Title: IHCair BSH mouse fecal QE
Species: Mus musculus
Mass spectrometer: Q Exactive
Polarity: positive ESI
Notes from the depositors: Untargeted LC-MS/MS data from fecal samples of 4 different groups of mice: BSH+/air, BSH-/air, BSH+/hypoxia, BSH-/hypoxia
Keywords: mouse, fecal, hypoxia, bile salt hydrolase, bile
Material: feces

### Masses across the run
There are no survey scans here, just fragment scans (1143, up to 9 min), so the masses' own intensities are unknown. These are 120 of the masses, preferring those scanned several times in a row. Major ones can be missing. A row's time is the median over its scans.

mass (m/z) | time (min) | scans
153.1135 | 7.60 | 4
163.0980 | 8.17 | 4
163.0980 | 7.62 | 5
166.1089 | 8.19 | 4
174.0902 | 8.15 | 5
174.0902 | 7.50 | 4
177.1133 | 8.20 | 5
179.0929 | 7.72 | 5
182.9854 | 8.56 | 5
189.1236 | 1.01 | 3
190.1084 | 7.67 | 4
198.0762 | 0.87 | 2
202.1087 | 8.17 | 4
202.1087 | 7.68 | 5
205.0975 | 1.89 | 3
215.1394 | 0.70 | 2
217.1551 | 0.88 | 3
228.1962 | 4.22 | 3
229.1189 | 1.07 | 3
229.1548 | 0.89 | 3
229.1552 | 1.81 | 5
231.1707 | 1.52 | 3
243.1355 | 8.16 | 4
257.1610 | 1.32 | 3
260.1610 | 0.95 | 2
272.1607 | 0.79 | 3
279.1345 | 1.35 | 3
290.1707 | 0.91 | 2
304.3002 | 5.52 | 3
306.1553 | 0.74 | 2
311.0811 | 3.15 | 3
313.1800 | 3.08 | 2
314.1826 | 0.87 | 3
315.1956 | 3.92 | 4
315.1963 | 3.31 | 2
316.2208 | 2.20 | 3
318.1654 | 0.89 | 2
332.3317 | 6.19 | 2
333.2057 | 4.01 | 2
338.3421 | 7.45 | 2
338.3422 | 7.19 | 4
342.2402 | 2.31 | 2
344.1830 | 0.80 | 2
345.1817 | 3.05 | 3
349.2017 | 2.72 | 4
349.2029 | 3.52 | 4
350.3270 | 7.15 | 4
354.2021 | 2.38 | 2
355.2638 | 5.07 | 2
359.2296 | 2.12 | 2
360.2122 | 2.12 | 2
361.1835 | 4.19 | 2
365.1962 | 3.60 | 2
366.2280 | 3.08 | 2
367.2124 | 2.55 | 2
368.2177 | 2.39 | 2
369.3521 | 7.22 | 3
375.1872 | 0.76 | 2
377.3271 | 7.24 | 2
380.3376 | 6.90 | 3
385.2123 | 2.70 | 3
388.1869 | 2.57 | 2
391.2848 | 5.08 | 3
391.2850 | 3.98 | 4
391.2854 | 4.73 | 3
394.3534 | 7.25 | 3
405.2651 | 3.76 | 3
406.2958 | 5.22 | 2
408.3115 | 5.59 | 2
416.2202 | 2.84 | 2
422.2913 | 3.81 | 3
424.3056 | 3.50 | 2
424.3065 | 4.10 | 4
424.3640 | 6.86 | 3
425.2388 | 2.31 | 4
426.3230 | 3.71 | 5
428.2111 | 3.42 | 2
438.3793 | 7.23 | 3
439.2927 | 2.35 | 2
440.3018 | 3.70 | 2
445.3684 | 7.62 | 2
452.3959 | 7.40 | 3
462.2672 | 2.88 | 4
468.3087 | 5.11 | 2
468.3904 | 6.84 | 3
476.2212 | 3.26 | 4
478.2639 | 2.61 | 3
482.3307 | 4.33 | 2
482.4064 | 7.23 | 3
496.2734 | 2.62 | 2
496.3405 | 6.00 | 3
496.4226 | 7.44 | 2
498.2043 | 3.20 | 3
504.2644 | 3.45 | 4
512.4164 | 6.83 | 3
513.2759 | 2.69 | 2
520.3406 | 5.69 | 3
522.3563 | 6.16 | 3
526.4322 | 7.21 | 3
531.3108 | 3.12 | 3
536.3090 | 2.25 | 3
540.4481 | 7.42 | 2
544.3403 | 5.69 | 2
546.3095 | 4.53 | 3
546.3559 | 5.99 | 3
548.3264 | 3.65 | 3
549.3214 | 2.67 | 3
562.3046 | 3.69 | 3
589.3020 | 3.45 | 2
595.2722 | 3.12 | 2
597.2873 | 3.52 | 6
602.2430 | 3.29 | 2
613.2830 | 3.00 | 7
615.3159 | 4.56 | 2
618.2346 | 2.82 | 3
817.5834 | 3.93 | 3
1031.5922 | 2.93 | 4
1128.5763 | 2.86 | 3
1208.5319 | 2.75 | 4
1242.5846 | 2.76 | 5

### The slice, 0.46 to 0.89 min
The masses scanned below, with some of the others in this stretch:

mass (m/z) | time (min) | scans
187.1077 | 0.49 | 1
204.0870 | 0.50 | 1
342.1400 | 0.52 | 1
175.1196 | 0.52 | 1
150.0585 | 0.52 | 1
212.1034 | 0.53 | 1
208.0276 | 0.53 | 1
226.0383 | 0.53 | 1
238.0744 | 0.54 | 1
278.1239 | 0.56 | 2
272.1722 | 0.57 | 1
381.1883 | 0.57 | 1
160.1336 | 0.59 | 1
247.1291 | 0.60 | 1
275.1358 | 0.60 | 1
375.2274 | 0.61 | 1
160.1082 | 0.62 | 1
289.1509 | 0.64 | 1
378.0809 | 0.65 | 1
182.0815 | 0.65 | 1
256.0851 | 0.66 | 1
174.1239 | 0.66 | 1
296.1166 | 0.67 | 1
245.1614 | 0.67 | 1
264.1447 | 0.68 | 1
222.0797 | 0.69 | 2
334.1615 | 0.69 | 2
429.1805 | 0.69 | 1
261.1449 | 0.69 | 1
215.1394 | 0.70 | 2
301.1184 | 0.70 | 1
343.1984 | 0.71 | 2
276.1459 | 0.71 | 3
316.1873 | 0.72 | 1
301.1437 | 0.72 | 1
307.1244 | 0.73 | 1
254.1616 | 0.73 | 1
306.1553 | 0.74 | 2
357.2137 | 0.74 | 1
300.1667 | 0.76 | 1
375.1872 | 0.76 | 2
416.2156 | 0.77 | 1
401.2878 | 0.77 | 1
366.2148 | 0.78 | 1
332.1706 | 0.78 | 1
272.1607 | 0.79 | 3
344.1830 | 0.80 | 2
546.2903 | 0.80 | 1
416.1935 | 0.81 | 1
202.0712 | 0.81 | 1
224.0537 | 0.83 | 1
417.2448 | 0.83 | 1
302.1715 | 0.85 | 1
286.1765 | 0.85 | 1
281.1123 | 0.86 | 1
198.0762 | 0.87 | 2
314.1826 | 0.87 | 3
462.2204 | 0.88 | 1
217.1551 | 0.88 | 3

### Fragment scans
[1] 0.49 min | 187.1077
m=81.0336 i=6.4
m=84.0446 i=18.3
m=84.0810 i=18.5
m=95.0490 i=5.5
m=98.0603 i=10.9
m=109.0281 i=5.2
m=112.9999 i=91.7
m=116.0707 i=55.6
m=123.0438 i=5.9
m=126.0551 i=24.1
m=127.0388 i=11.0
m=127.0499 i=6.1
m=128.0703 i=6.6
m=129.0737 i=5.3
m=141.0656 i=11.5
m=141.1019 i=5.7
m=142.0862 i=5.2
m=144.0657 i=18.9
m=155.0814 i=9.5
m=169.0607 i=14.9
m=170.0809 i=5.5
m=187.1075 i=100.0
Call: Ion formula C8H15N2O3+; adduct and structure open. (p = 0.99).
Ranked candidates for C8H14N2O3 [M+H]+: 0.15 Alanyl-proline, CC(N)C(=O)N1CCCC1C(=O)O; 0.85 not listed
Peak formulas, by exact mass: 81.0336 = C5H5O+; 84.0446 = C4H6NO+; 84.0810 = C5H10N+; 95.0490 = C6H7O+ (C2H8N2O2 lost); 98.0603 = C5H8NO+ (C3H7NO2 lost); 109.0281 = C6H5O2+; 116.0707 = C5H10NO2+ (C3H5NO lost); 123.0438 = C7H7O2+; 126.0551 = C6H8NO2+ (C2H7NO lost); 127.0388 = C6H7O3+ (C2H8N2 lost); 127.0499 = C5H7N2O2+ (C3H8O lost); 128.0703 = C6H10NO2+ (C2H5NO lost); 141.0656 = C6H9N2O2+ (C2H6O lost); 141.1019 = C7H13N2O+ (CH2O2 lost); 142.0862 = C7H12NO2+ (CH3NO lost); 144.0657 = C6H10NO3+ (C2H5N lost); 155.0814 = C7H11N2O2+ (CH4O lost); 170.0809 = C8H12NO3+ (NH3 lost); 187.1075 = C8H15N2O3+ precursor

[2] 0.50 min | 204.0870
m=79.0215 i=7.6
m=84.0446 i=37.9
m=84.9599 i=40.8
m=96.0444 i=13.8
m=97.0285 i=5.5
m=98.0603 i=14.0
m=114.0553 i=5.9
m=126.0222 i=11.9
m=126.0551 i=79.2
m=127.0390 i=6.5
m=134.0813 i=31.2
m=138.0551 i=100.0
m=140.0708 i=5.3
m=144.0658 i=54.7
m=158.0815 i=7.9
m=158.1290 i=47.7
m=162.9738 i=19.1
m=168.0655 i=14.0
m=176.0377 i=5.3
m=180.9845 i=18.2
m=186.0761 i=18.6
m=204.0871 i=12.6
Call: Ion formula C8H14NO5+; adduct and structure open. (p = 1.00).
Peak formulas, by exact mass: 84.0446 = C4H6NO+; 96.0444 = C5H6NO+; 97.0285 = C5H5O2+; 98.0603 = C5H8NO+; 114.0553 = C5H8NO2+ (C3H6O3 lost); 126.0551 = C6H8NO2+ (C2H6O3 lost); 127.0390 = C6H7O3+ (C2H7NO2 lost); 134.0813 = C5H12NO3+ (C3H2O2 lost); 138.0551 = C7H8NO2+; 140.0708 = C7H10NO2+ (CH2O2 + H2O lost); 144.0658 = C6H10NO3+ (C2H4O2 lost); 158.0815 = C7H12NO3+ (CH2O2 lost); 168.0655 = C8H10NO3+ (2 H2O lost); 186.0761 = C8H12NO4+ (H2O lost); 204.0871 = C8H14NO5+ precursor

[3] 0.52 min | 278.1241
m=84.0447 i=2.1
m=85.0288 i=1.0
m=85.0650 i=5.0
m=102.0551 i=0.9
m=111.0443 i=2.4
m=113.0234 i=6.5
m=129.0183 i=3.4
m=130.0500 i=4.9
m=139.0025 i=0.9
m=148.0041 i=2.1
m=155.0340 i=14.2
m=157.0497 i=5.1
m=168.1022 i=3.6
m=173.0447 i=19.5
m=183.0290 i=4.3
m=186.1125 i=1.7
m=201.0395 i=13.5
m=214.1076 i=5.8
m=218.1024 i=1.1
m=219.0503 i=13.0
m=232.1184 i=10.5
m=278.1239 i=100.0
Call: Likely formula C11H20NO7 ([M]+, ion C11H20NO7+). (p = 0.85).
Ranked candidates for C11H20NO7 [M]+: 0.45 C[N+](C)(C)CCOC(=O)CC(O)(CC(=O)O)C(=O)O; 0.11 C[N+](C)(C)CCOC(=O)C(O)(CC(=O)O)CC(=O)O; 0.08 C[N+](C)(C)CCOC(=O)CC(C(=O)O)C(O)C(=O)O; 0.36 not listed
Peak formulas, by exact mass: 84.0447 = C4H6NO+; 85.0288 = C4H5O2+; 85.0650 = C5H9O+; 102.0551 = C4H8NO2+; 111.0443 = C6H7O2+; 113.0234 = C5H5O3+; 129.0183 = C5H5O4+; 130.0500 = C5H8NO3+; 157.0497 = C7H9O4+; 168.1022 = C9H14NO2+; 173.0447 = C7H9O5+; 183.0290 = C8H7O5+; 186.1125 = C9H16NO3+ (C2H4O4 lost); 201.0395 = C8H9O6+; 214.1076 = C10H16NO4+ (CH2O2 + H2O lost); 218.1024 = C9H16NO5+ (C2H4O2 lost); 219.0503 = C8H11O7+ (C3H9N lost); 232.1184 = C10H18NO5+ (CH2O2 lost); 278.1239 = C11H20NO7+ precursor

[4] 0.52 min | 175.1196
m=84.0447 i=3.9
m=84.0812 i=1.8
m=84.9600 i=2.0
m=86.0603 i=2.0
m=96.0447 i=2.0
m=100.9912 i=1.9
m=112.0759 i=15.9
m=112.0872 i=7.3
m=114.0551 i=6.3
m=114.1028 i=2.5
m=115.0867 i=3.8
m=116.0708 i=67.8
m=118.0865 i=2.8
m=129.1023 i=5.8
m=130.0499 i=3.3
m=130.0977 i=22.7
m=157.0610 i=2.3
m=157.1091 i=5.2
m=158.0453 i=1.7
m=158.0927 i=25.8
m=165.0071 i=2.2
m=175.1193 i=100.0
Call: Ion formula C6H15N4O2+; adduct and structure open. (p = 1.00). Likely class: Carboxylic acids and derivatives. May be an in-source fragment.
Peak formulas, by exact mass: 84.0447 = C4H6NO+ (C2H9N3O lost); 112.0872 = C5H10N3+ (CH5NO2 lost); 114.0551 = C5H8NO2+ (CH7N3 lost); 115.0867 = C5H11N2O+ (CH4N2O lost); 116.0708 = C5H10NO2+ (CH5N3 lost); 118.0865 = C5H12NO2+ (CH3N3 lost); 130.0977 = C5H12N3O+ (CH3NO lost); 157.1091 = C6H13N4O+ (H2O lost); 158.0927 = C6H12N3O2+ (NH3 lost); 175.1193 = C6H15N4O2+ precursor

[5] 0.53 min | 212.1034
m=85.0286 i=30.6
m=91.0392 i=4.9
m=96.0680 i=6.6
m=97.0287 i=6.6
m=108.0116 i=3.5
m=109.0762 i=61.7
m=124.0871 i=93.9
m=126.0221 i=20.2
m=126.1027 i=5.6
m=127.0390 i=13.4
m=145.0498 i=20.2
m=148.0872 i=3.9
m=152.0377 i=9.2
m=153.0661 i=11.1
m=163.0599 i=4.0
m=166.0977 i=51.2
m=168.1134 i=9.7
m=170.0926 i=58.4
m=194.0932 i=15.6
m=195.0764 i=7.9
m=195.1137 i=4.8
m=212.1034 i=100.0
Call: Tentative: N-Acetyl-3-methylhistidine (C9H13N3O3, [M+H]+), O=C(O)C(Cc1cncn1C)NC(C)=O, or a close isomer.
Peak formulas, by exact mass: 109.0762 = C6H9N2+; 124.0871 = C6H10N3+ (C3H4O3 lost); 126.1027 = C6H12N3+ (C3H2O3 lost); 148.0872 = C8H10N3+ (CH2O2 + H2O lost); 153.0661 = C7H9N2O2+ (C2H5NO lost); 166.0977 = C8H12N3O+ (CH2O2 lost); 168.1134 = C8H14N3O+ (CO2 lost); 170.0926 = C7H12N3O2+ (C2H2O lost); 194.0932 = C9H12N3O2+ (H2O lost); 195.0764 = C9H11N2O3+ (NH3 lost); 212.1034 = C9H14N3O3+ precursor

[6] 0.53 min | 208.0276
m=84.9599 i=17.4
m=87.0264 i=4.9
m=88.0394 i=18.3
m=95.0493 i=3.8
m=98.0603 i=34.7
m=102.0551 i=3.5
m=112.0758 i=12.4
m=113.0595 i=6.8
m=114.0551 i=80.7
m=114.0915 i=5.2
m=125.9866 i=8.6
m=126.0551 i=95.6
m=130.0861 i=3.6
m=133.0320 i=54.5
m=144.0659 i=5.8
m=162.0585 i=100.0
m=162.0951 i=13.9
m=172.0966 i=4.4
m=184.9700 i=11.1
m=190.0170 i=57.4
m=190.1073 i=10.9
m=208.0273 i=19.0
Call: Ion formula C6H10NO5S+; adduct and structure open. Another ion of the same compound would help confirm this. (p = 0.98).
Peak formulas, by exact mass: 87.0264 = C4H7S+; 88.0394 = C3H6NO2+; 98.0603 = C5H8NO+; 112.0758 = C6H10NO+ (O4S lost); 113.0595 = C6H9O2+ (HNO3S lost); 114.0551 = C5H8NO2+ (CH2O3S lost); 125.9866 = CH4NO4S+ (C5H6O lost); 126.0551 = C6H8NO2+ (H2O3S lost); 133.0320 = C5H9O2S+ (CHNO3 lost); 144.0659 = C6H10NO3+ (O2S lost); 190.0170 = C6H8NO4S+ (H2O lost); 208.0273 = C6H10NO5S+ precursor

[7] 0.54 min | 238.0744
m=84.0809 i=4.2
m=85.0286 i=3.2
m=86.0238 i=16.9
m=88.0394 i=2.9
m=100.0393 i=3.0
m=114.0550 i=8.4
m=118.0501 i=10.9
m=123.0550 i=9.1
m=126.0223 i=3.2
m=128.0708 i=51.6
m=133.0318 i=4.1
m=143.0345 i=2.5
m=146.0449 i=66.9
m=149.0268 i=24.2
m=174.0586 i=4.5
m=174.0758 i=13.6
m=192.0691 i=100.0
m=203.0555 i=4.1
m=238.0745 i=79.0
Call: Likely formula C8H15NO5S ([M+H]+, ion C8H16NO5S+). (p = 0.99).
Ranked candidates for C8H15NO5S [M+H]+: 0.12 CC(NC(CC[S+](C)[O-])C(=O)O)C(=O)O (in silico); 0.07 CC(O)C(=O)NC(CCS(C)=O)C(=O)O (in silico); 0.81 not listed
Peak formulas, by exact mass: 84.0809 = C5H10N+; 86.0238 = C3H4NO2+; 114.0550 = C5H8NO2+; 118.0501 = C4H8NO3+; 128.0708 = C6H10NO2+; 133.0318 = C5H9O2S+; 146.0449 = C5H8NO4+ (C3H8OS lost); 149.0268 = C5H9O3S+ (C3H7NO2 lost); 174.0586 = C7H12NO2S+ (CH2O2 + H2O lost); 174.0758 = C7H12NO4+ (CH4OS lost); 192.0691 = C7H14NO3S+ (CH2O2 lost); 238.0745 = C8H16NO5S+ precursor

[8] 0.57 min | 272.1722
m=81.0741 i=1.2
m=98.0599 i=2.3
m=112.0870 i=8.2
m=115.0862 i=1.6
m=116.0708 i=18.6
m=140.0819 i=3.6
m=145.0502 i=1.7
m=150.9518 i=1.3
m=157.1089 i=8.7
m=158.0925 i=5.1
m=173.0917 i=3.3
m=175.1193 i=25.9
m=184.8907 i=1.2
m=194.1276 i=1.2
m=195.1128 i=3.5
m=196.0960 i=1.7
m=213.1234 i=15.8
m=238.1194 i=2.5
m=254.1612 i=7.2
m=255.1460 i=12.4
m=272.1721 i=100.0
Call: Likely formula C11H21N5O3 ([M+H]+, ion C11H22N5O3+). (p = 0.97). Likely class: Carboxylic acids and derivatives.
Ranked candidates for C11H21N5O3 [M+H]+: 0.45 NC(N)=NCCCC(N)C(=O)N1CCCC1C(=O)O; 0.55 not listed
Peak formulas, by exact mass: 98.0599 = C5H8NO+; 112.0870 = C5H10N3+; 115.0862 = C5H11N2O+; 116.0708 = C5H10NO2+; 140.0819 = C6H10N3O+; 145.0502 = C7H5N4+; 157.1089 = C6H13N4O+; 158.0925 = C6H12N3O2+; 173.0917 = C7H13N2O3+ (C4H9N3 lost); 175.1193 = C6H15N4O2+ (C5H7NO lost); 195.1128 = C10H15N2O2+ (CH7N3O lost); 213.1234 = C10H17N2O3+ (CH5N3 lost); 254.1612 = C11H20N5O2+ (H2O lost); 255.1460 = C11H19N4O3+ (NH3 lost); 272.1721 = C11H22N5O3+ precursor

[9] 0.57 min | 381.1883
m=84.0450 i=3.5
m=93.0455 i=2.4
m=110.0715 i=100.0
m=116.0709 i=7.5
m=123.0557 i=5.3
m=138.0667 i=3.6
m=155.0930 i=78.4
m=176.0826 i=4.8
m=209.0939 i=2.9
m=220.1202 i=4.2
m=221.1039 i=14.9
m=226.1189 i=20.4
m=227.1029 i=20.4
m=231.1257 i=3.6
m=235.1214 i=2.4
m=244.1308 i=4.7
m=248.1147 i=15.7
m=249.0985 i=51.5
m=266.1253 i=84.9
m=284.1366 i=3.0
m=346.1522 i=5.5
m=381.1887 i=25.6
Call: Likely formula C16H24N6O5 ([M+H]+, ion C16H25N6O5+). (p = 0.97).
Ranked candidates for C16H24N6O5 [M+H]+: 0.43 NC(=O)CCC(NC(=O)C(N)Cc1cnc[nH]1)C(=O)N1CCCC1C(=O)O; 0.57 not listed
Peak formulas, by exact mass: 110.0715 = C5H8N3+; 116.0709 = C5H10NO2+; 123.0557 = C6H7N2O+; 155.0930 = C6H11N4O+; 176.0826 = C9H10N3O+; 220.1202 = C10H14N5O+; 221.1039 = C10H13N4O2+; 226.1189 = C10H16N3O3+; 227.1029 = C10H15N2O4+; 248.1147 = C11H14N5O2+; 249.0985 = C11H13N4O3+; 266.1253 = C11H16N5O3+; 346.1522 = C16H20N5O4+ (H2O + NH3 lost); 381.1887 = C16H25N6O5+ precursor

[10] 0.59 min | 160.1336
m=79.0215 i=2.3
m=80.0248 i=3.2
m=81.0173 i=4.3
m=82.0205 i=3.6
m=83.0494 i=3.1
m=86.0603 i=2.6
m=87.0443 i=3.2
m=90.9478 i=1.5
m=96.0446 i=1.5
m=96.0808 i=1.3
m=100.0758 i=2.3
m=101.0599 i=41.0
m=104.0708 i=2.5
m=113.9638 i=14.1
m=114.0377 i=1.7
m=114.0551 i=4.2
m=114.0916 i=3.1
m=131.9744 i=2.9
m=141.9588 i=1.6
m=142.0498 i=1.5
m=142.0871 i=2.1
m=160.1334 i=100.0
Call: Ion formula C8H18NO2+; adduct and structure open. (p = 0.99).
Peak formulas, by exact mass: 83.0494 = C5H7O+; 86.0603 = C4H8NO+ (C4H10O lost); 87.0443 = C4H7O2+ (C4H11N lost); 100.0758 = C5H10NO+ (C3H8O lost); 101.0599 = C5H9O2+ (C3H9N lost); 104.0708 = C4H10NO2+ (C4H8 lost); 114.0916 = C6H12NO+ (C2H6O lost); 160.1334 = C8H18NO2+ precursor

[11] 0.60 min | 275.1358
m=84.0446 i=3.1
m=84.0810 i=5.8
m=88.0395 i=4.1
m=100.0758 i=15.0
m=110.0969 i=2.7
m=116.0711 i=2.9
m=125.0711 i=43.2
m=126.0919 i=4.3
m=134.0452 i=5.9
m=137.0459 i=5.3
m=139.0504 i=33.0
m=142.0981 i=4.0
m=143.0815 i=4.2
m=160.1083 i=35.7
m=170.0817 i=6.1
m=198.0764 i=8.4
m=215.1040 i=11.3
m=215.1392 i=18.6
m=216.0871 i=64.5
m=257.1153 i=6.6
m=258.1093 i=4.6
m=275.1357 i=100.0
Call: Tentative formulas, best first: C10H19N4O5+ 0.87. If right, neutral C10H18N4O5, [M+H]+. Under C10H19N4O5+: fragments: 258.1093 C10H16N3O5+, 216.0871 C9H14NO5+, 198.0764 C9H12NO4+, 170.0817 C8H12NO3+, 160.1083 C6H14N3O2+, 143.0815 C6H11N2O2+, 142.0981 C6H12N3O+, 139.0504 C6H7N2O2+, 137.0459 C5H5N4O+, 134.0452 C4H8NO4+, 126.0919 C7H12NO+, 125.0711 C6H9N2O+, 116.0711 C5H10NO2+, 110.0969 C7H12N+, 100.0758 C5H10NO+, 88.0395 C3H6NO2+, 84.0810 C5H10N+, 84.0446 C4H6NO+. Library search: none.

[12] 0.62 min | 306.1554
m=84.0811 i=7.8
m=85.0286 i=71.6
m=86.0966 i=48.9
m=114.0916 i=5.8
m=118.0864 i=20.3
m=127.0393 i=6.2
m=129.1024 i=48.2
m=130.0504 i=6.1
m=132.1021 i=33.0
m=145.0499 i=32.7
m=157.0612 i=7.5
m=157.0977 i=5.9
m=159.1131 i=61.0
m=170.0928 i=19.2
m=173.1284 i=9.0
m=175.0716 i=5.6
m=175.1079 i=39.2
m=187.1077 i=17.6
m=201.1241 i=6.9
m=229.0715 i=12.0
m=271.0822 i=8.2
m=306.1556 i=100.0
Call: Tentative composition C13H24NO7+. This scan alone may not settle the call. (p = 0.79).
Peak formulas, by exact mass: 84.0811 = C5H10N+; 85.0286 = C4H5O2+; 86.0966 = C5H12N+; 114.0916 = C6H12NO+; 118.0864 = C5H12NO2+; 127.0393 = C6H7O3+; 130.0504 = C5H8NO3+; 132.1021 = C6H14NO2+; 145.0499 = C6H9O4+; 229.0715 = C10H13O6+; 306.1556 = C13H24NO7+ precursor

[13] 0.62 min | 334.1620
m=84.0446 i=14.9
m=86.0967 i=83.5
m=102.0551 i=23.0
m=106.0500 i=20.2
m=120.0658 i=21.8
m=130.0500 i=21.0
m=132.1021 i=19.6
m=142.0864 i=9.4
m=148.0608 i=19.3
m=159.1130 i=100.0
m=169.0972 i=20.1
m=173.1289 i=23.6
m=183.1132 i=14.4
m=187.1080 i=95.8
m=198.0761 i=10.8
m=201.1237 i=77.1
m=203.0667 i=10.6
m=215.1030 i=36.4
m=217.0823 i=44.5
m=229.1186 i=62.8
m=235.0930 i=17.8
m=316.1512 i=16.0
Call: [M+H]+ of C13H23N3O7; a weak lead is Val-Ser-Glu, CC(C)C(N)C(=O)NC(CO)C(=O)NC(CCC(=O)O)C(=O)O or something close to it. (p = 0.51).
Ranked candidates for C13H23N3O7 [M+H]+: 0.44 Val-Ser-Glu, CC(C)C(N)C(=O)NC(CO)C(=O)NC(CCC(=O)O)C(=O)O; 0.56 not listed
Peak formulas, by exact mass: 84.0446 = C4H6NO+; 86.0967 = C5H12N+; 102.0551 = C4H8NO2+; 106.0500 = C3H8NO3+; 120.0658 = C4H10NO3+; 130.0500 = C5H8NO3+; 132.1021 = C6H14NO2+; 142.0864 = C7H12NO2+; 148.0608 = C5H10NO4+; 159.1130 = C7H15N2O2+; 169.0972 = C8H13N2O2+; 173.1289 = C8H17N2O2+; 183.1132 = C9H15N2O2+; 187.1080 = C8H15N2O3+; 198.0761 = C9H12NO4+; 201.1237 = C9H17N2O3+; 203.0667 = C7H11N2O5+; 215.1030 = C9H15N2O4+; 217.0823 = C8H13N2O5+; 229.1186 = C10H17N2O4+; 235.0930 = C8H15N2O6+ (C5H9NO lost); 316.1512 = C13H22N3O6+ (H2O lost)

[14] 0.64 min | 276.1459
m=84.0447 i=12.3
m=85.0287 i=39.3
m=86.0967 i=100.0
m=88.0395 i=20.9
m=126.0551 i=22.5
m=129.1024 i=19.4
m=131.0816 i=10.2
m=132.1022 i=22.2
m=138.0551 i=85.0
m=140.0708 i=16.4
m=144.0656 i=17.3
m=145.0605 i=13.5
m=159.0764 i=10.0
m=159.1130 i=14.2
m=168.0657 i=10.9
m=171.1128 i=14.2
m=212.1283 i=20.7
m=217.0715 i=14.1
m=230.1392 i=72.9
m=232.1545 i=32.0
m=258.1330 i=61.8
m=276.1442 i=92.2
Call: Ion formula C12H22NO6+; adduct and structure open. (p = 1.00).
Ranked candidates for C12H23NO7 [M+H-H2O]+: 0.23 CC(C)CC(NC(C=O)C(O)C(O)C(O)CO)C(=O)O; 0.06 CC(C)CC(NCC(=O)C(O)C(O)C(O)CO)C(=O)O; 0.71 not listed
Peak formulas, by exact mass: 84.0447 = C4H6NO+; 85.0287 = C4H5O2+; 86.0967 = C5H12N+; 88.0395 = C3H6NO2+; 126.0551 = C6H8NO2+; 132.1022 = C6H14NO2+; 138.0551 = C7H8NO2+; 140.0708 = C7H10NO2+; 144.0656 = C6H10NO3+; 212.1283 = C11H18NO3+ (CH2O2 + H2O lost); 217.0715 = C9H13O6+ (C3H9N lost); 230.1392 = C11H20NO4+ (CH2O2 lost); 232.1545 = C11H22NO4+ (CO2 lost); 258.1330 = C12H20NO5+ (H2O lost); 276.1442 = C12H22NO6+ precursor

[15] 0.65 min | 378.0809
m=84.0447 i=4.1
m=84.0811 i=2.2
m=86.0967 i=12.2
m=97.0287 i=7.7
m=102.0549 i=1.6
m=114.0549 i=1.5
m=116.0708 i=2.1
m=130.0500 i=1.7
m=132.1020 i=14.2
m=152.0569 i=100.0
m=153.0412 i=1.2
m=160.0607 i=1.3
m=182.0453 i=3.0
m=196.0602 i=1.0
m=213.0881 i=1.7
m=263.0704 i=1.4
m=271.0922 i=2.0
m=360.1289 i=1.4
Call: [M+H]+ of C11H16N5O8P; a weak lead is COCC1OC(n2cnc3c(=O)[nH]c(N)nc32)C(O)C1OP(=O)(O)O or something close to it. (p = 0.51).
Peak formulas, by exact mass: 84.0447 = C4H6NO+; 86.0967 = C5H12N+; 97.0287 = C5H5O2+; 132.1020 = C6H14NO2+; 152.0569 = C5H6N5O+

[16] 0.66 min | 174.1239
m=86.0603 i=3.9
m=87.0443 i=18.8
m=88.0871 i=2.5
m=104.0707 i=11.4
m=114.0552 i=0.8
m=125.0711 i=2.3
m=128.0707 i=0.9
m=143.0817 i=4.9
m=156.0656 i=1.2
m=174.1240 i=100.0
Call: Likely formula C7H15N3O2 ([M+H]+, ion C7H16N3O2+). (p = 0.97).
Ranked candidates for C7H15N3O2 [M+H]+: 0.23 CN=C(NC)NCCCC(=O)O (in silico); 0.77 not listed
Peak formulas, by exact mass: 86.0603 = C4H8NO+ (C3H8N2O lost); 87.0443 = C4H7O2+ (C3H9N3 lost); 88.0871 = C3H10N3+ (C4H6O2 lost); 104.0707 = C4H10NO2+ (C3H6N2 lost); 114.0552 = C5H8NO2+ (C2H8N2 lost); 125.0711 = C6H9N2O+; 128.0707 = C6H10NO2+ (CH6N2 lost); 143.0817 = C6H11N2O2+ (CH5N lost); 174.1240 = C7H16N3O2+ precursor

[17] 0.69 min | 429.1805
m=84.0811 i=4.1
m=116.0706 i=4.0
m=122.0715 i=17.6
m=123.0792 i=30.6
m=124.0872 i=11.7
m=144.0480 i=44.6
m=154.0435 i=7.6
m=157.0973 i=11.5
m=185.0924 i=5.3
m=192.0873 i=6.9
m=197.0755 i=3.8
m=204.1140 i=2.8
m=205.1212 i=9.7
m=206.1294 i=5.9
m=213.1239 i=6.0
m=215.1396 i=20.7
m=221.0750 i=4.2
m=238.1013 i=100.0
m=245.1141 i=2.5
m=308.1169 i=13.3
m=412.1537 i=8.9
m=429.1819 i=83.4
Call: Tentative formulas, best first: C18H29N4O6S+ 0.75. If right, neutral C18H28N4O6S, [M+H]+. Under C18H29N4O6S+: assigned ions: 412.1537 C18H26N3O6S+, 308.1169 C12H22NO6S+, 238.1013 C11H16N3OS+, 221.0750 C11H13N2OS+, 215.1396 C10H19N2O3+, 213.1239 C10H17N2O3+, 206.1294 C11H16N3O+, 192.0873 C7H14NO5+, 185.0924 C8H13N2O3+, 157.0973 C7H13N2O2+, 154.0435 C6H8N3S+, 144.0480 C6H10NOS+, 124.0872 C6H10N3+, 122.0715 C6H8N3+, 84.0811 C5H10N+. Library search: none.

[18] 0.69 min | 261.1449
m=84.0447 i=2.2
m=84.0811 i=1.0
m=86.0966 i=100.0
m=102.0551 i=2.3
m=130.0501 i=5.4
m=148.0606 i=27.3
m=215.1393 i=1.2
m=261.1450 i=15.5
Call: [M+H]+ of C11H20N2O5; probably Leu-Glu, CC(C)CC(N)C(=O)NC(CCC(=O)O)C(=O)O or a near isomer. (p = 0.88).
Peak formulas, by exact mass: 86.0966 = C5H12N+; 130.0501 = C5H8NO3+; 148.0606 = C5H10NO4+; 261.1450 = C11H21N2O5+ precursor

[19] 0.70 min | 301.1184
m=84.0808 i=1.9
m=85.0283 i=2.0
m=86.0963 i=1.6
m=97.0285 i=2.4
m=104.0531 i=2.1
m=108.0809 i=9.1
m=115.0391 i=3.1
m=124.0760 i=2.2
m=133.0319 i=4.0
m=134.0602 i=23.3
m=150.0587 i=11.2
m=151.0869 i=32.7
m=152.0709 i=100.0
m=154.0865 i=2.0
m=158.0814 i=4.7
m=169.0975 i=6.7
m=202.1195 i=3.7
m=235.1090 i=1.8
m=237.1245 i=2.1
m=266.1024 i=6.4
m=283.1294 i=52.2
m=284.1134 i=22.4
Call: Fragments with one fitting formula: 169.0975 C8H13N2O2+, 152.0709 C8H10NO2+, 151.0869 C8H11N2O+, 108.0809 C7H10N+. No formula scored well. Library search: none.

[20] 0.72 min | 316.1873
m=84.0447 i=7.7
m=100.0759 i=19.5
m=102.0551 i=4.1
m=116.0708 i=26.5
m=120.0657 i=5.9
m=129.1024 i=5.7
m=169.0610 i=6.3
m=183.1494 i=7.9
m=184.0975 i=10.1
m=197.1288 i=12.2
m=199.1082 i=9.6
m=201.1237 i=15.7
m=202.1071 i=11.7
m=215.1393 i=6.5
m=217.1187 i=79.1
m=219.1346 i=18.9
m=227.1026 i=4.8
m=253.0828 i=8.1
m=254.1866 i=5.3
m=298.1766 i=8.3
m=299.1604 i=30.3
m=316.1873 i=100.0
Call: Likely formula C14H25N3O5 ([M+H]+, ion C14H26N3O5+). (p = 0.98).
Peak formulas, by exact mass: 84.0447 = C4H6NO+; 100.0759 = C5H10NO+; 102.0551 = C4H8NO2+; 116.0708 = C5H10NO2+; 120.0657 = C4H10NO3+; 129.1024 = C6H13N2O+; 169.0610 = C7H9N2O3+; 183.1494 = C10H19N2O+; 184.0975 = C9H14NO3+; 197.1288 = C10H17N2O2+; 199.1082 = C9H15N2O3+; 201.1237 = C9H17N2O3+; 202.1071 = C9H16NO4+; 215.1393 = C10H19N2O3+; 217.1187 = C9H17N2O4+ (C5H9NO lost); 219.1346 = C9H19N2O4+ (C5H7NO lost); 227.1026 = C10H15N2O4+ (C4H11NO lost); 254.1866 = C13H24N3O2+ (CH2O3 lost); 298.1766 = C14H24N3O4+ (H2O lost); 299.1604 = C14H23N2O5+ (NH3 lost); 316.1873 = C14H26N3O5+ precursor

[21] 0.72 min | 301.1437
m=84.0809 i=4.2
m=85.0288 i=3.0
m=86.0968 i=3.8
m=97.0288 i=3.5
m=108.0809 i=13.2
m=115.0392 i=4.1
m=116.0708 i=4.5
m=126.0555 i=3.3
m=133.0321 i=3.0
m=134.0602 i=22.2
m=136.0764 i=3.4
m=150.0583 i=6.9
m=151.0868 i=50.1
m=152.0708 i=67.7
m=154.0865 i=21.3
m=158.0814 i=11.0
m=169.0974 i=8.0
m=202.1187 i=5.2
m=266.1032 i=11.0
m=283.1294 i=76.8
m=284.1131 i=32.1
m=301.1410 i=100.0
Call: Fragments with one fitting formula: 169.0974 C8H13N2O2+, 154.0865 C8H12NO2+, 152.0708 C8H10NO2+, 151.0868 C8H11N2O+, 116.0708 C5H10NO2+, 115.0392 C5H7O3+, 108.0809 C7H10N+, 84.0809 C5H10N+. No formula scored well. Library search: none.

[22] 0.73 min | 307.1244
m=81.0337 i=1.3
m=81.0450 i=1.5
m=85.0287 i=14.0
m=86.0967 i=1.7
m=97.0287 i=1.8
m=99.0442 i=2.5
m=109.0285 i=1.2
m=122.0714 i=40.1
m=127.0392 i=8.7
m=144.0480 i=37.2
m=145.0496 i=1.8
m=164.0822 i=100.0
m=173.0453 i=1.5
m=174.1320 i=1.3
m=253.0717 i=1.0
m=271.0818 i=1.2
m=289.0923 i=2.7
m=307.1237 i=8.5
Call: Likely formula C14H19N4O2S ([M]+, ion C14H19N4O2S+). (p = 0.97).
Ranked candidates for C14H19N4O2S [M]+: 0.20 CC(=O)Nc1nc(C)ncc1C[n+]1csc(CCO)c1C (in silico); 0.09 CC(=O)OCCc1sc[n+](Cc2cnc(C)nc2N)c1C; 0.03 CC(=O)Nc1ccc(C[n+]2csc(CCO)c2C)c(N)n1; 0.68 not listed
Peak formulas, by exact mass: 85.0287 = C4H5O2+; 122.0714 = C6H8N3+; 144.0480 = C6H10NOS+; 164.0822 = C8H10N3O+; 307.1237 = C14H19N4O2S+ precursor

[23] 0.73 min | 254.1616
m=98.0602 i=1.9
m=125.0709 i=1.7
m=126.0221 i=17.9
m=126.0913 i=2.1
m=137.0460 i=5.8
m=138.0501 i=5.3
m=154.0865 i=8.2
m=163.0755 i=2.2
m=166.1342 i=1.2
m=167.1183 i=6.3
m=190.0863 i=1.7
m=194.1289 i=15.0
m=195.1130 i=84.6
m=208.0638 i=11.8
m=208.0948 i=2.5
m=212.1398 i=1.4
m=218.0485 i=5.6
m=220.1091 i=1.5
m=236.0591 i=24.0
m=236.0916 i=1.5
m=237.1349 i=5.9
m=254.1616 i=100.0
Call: Likely formula C11H19N5O2 ([M+H]+, ion C11H20N5O2+). (p = 0.98).
Ranked candidates for C11H19N5O2 [M+H]+: 0.40 Verpacamide A, NC(N)=NCCCC1NC(=O)C2CCCN2C1=O; 0.60 not listed
Peak formulas, by exact mass: 137.0460 = C5H5N4O+; 154.0865 = C8H12NO2+; 167.1183 = C9H15N2O+ (C2H5N3O lost); 194.1289 = C10H16N3O+ (CH4N2O lost); 195.1130 = C10H15N2O2+ (CH5N3 lost); 237.1349 = C11H17N4O2+ (NH3 lost); 254.1616 = C11H20N5O2+ precursor

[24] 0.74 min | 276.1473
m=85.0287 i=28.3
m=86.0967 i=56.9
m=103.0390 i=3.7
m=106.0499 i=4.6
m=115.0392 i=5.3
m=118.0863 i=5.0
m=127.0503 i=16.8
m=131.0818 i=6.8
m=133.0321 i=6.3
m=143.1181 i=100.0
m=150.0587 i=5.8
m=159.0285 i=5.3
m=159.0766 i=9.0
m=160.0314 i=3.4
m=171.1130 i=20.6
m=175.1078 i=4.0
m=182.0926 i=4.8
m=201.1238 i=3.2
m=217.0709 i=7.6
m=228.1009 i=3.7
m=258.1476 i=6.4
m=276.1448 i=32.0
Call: Fragments with one fitting formula: 171.1130 C8H15N2O2+, 143.1181 C7H15N2O+, 131.0818 C5H11N2O2+, 127.0503 C5H7N2O2+, 86.0967 C5H12N+, 85.0287 C4H5O2+. Possible markers: 86.0967 (leucine or isoleucine immonium). No formula scored well. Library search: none.

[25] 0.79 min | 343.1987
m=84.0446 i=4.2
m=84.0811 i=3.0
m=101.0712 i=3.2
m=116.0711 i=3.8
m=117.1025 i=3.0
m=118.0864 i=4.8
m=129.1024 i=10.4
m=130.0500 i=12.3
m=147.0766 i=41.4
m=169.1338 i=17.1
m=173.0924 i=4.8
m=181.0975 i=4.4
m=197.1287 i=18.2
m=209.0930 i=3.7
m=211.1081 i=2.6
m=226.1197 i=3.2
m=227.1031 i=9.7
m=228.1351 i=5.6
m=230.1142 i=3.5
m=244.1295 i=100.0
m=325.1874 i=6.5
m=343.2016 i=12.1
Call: Likely formula C15H26N4O5 ([M+H]+, ion C15H27N4O5+). This scan alone may not settle the call. (p = 0.79).
Ranked candidates for C15H26N4O5 [M+H]+: 0.40 Val-Pro-Gln, CC(C)C(N)C(=O)N1CCCC1C(=O)NC(CCC(N)=O)C(=O)O; 0.60 not listed
Peak formulas, by exact mass: 84.0446 = C4H6NO+; 118.0864 = C5H12NO2+; 129.1024 = C6H13N2O+; 130.0500 = C5H8NO3+; 147.0766 = C5H11N2O3+; 169.1338 = C9H17N2O+; 173.0924 = C7H13N2O3+; 181.0975 = C9H13N2O2+; 197.1287 = C10H17N2O2+; 227.1031 = C10H15N2O4+; 228.1351 = C10H18N3O3+; 244.1295 = C10H18N3O4+ (C5H9NO lost); 325.1874 = C15H25N4O4+ (H2O lost); 343.2016 = C15H27N4O5+ precursor

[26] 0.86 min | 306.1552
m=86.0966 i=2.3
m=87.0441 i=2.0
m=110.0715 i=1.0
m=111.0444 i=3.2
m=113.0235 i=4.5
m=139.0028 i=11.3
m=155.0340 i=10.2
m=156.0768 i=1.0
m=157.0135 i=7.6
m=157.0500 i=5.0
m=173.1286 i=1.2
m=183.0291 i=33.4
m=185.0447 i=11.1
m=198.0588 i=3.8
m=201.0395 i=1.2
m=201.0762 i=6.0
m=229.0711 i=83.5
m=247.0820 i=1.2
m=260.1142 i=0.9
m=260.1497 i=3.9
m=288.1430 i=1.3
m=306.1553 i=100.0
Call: Tentative composition C13H24NO7+. (p = 0.71).
Peak formulas, by exact mass: 113.0235 = C5H5O3+; 155.0340 = C7H7O4+; 157.0135 = C6H5O5+; 157.0500 = C7H9O4+; 201.0762 = C9H13O5+; 229.0711 = C10H13O6+; 260.1497 = C12H22NO5+ (CH2O2 lost); 306.1553 = C13H24NO7+ precursor

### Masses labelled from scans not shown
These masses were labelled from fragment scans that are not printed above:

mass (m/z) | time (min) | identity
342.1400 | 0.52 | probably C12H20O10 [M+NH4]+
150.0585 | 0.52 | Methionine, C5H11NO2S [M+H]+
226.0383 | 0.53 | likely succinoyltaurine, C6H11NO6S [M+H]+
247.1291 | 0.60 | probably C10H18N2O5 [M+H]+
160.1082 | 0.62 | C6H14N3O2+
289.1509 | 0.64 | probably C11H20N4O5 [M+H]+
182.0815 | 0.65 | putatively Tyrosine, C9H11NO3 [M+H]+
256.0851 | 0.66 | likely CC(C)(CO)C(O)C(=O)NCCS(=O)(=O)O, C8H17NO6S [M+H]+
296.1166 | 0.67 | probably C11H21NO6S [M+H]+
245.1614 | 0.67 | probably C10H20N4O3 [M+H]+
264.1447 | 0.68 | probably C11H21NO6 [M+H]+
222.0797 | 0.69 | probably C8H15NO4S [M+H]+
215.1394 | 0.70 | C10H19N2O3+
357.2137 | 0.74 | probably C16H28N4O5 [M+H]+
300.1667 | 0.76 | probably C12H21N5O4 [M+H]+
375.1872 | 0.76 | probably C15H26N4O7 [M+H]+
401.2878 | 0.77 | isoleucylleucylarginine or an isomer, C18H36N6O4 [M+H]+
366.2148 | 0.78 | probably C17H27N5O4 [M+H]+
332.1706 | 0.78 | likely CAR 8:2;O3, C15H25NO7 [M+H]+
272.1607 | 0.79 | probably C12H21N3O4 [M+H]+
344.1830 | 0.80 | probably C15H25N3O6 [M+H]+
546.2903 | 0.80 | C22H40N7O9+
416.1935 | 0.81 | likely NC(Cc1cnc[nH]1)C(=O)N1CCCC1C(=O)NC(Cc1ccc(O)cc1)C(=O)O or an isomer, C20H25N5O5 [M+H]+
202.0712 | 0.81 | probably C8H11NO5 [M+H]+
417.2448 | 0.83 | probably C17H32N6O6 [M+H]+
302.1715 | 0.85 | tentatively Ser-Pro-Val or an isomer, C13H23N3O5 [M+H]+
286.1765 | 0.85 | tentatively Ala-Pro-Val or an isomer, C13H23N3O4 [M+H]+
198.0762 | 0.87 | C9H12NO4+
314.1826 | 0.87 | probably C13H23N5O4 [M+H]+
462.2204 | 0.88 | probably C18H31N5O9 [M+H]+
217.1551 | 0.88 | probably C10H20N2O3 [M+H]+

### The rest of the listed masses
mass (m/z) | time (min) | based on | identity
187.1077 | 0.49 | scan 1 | C8H15N2O3+
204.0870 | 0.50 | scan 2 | C8H14NO5+
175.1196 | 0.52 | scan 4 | C6H15N4O2+
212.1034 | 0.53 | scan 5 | tentatively N-Acetyl-3-methylhistidine or an isomer, C9H13N3O3 [M+H]+
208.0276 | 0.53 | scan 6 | probably C6H10NO5S+
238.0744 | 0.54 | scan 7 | probably C8H15NO5S [M+H]+
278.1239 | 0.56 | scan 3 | probably C11H20NO7 [M]+
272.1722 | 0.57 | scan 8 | probably C11H21N5O3 [M+H]+
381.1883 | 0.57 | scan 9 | probably C16H24N6O5 [M+H]+
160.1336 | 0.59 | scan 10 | C8H18NO2+
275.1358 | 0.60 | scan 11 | unknown
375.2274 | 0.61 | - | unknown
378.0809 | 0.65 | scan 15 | tentatively COCC1OC(n2cnc3c(=O)[nH]c(N)nc32)C(O)C1OP(=O)(O)O or an isomer, C11H16N5O8P [M+H]+
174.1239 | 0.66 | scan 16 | probably C7H15N3O2 [M+H]+
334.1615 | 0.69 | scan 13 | tentatively Val-Ser-Glu or an isomer, C13H23N3O7 [M+H]+
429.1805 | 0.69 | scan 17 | unknown
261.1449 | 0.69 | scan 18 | likely Leu-Glu or an isomer, C11H20N2O5 [M+H]+
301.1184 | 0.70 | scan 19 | unknown
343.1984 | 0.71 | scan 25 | probably C15H26N4O5 [M+H]+
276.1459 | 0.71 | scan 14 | C12H22NO6+
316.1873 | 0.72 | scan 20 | probably C14H25N3O5 [M+H]+
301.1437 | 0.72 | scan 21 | unknown
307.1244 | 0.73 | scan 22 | probably C14H19N4O2S [M]+
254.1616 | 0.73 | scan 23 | probably C11H19N5O2 [M+H]+
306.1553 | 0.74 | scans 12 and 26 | tentatively C13H24NO7+
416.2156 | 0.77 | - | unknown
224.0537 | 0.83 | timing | probably [M+Na]+ of the molecule that gives 202.0712 (C8H11NO5)
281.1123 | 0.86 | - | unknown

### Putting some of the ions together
- At 0.81 min, 2 masses probably come from one molecule, C8H11NO5: 202.0712 [M+H]+ and 224.0537 [M+Na]+.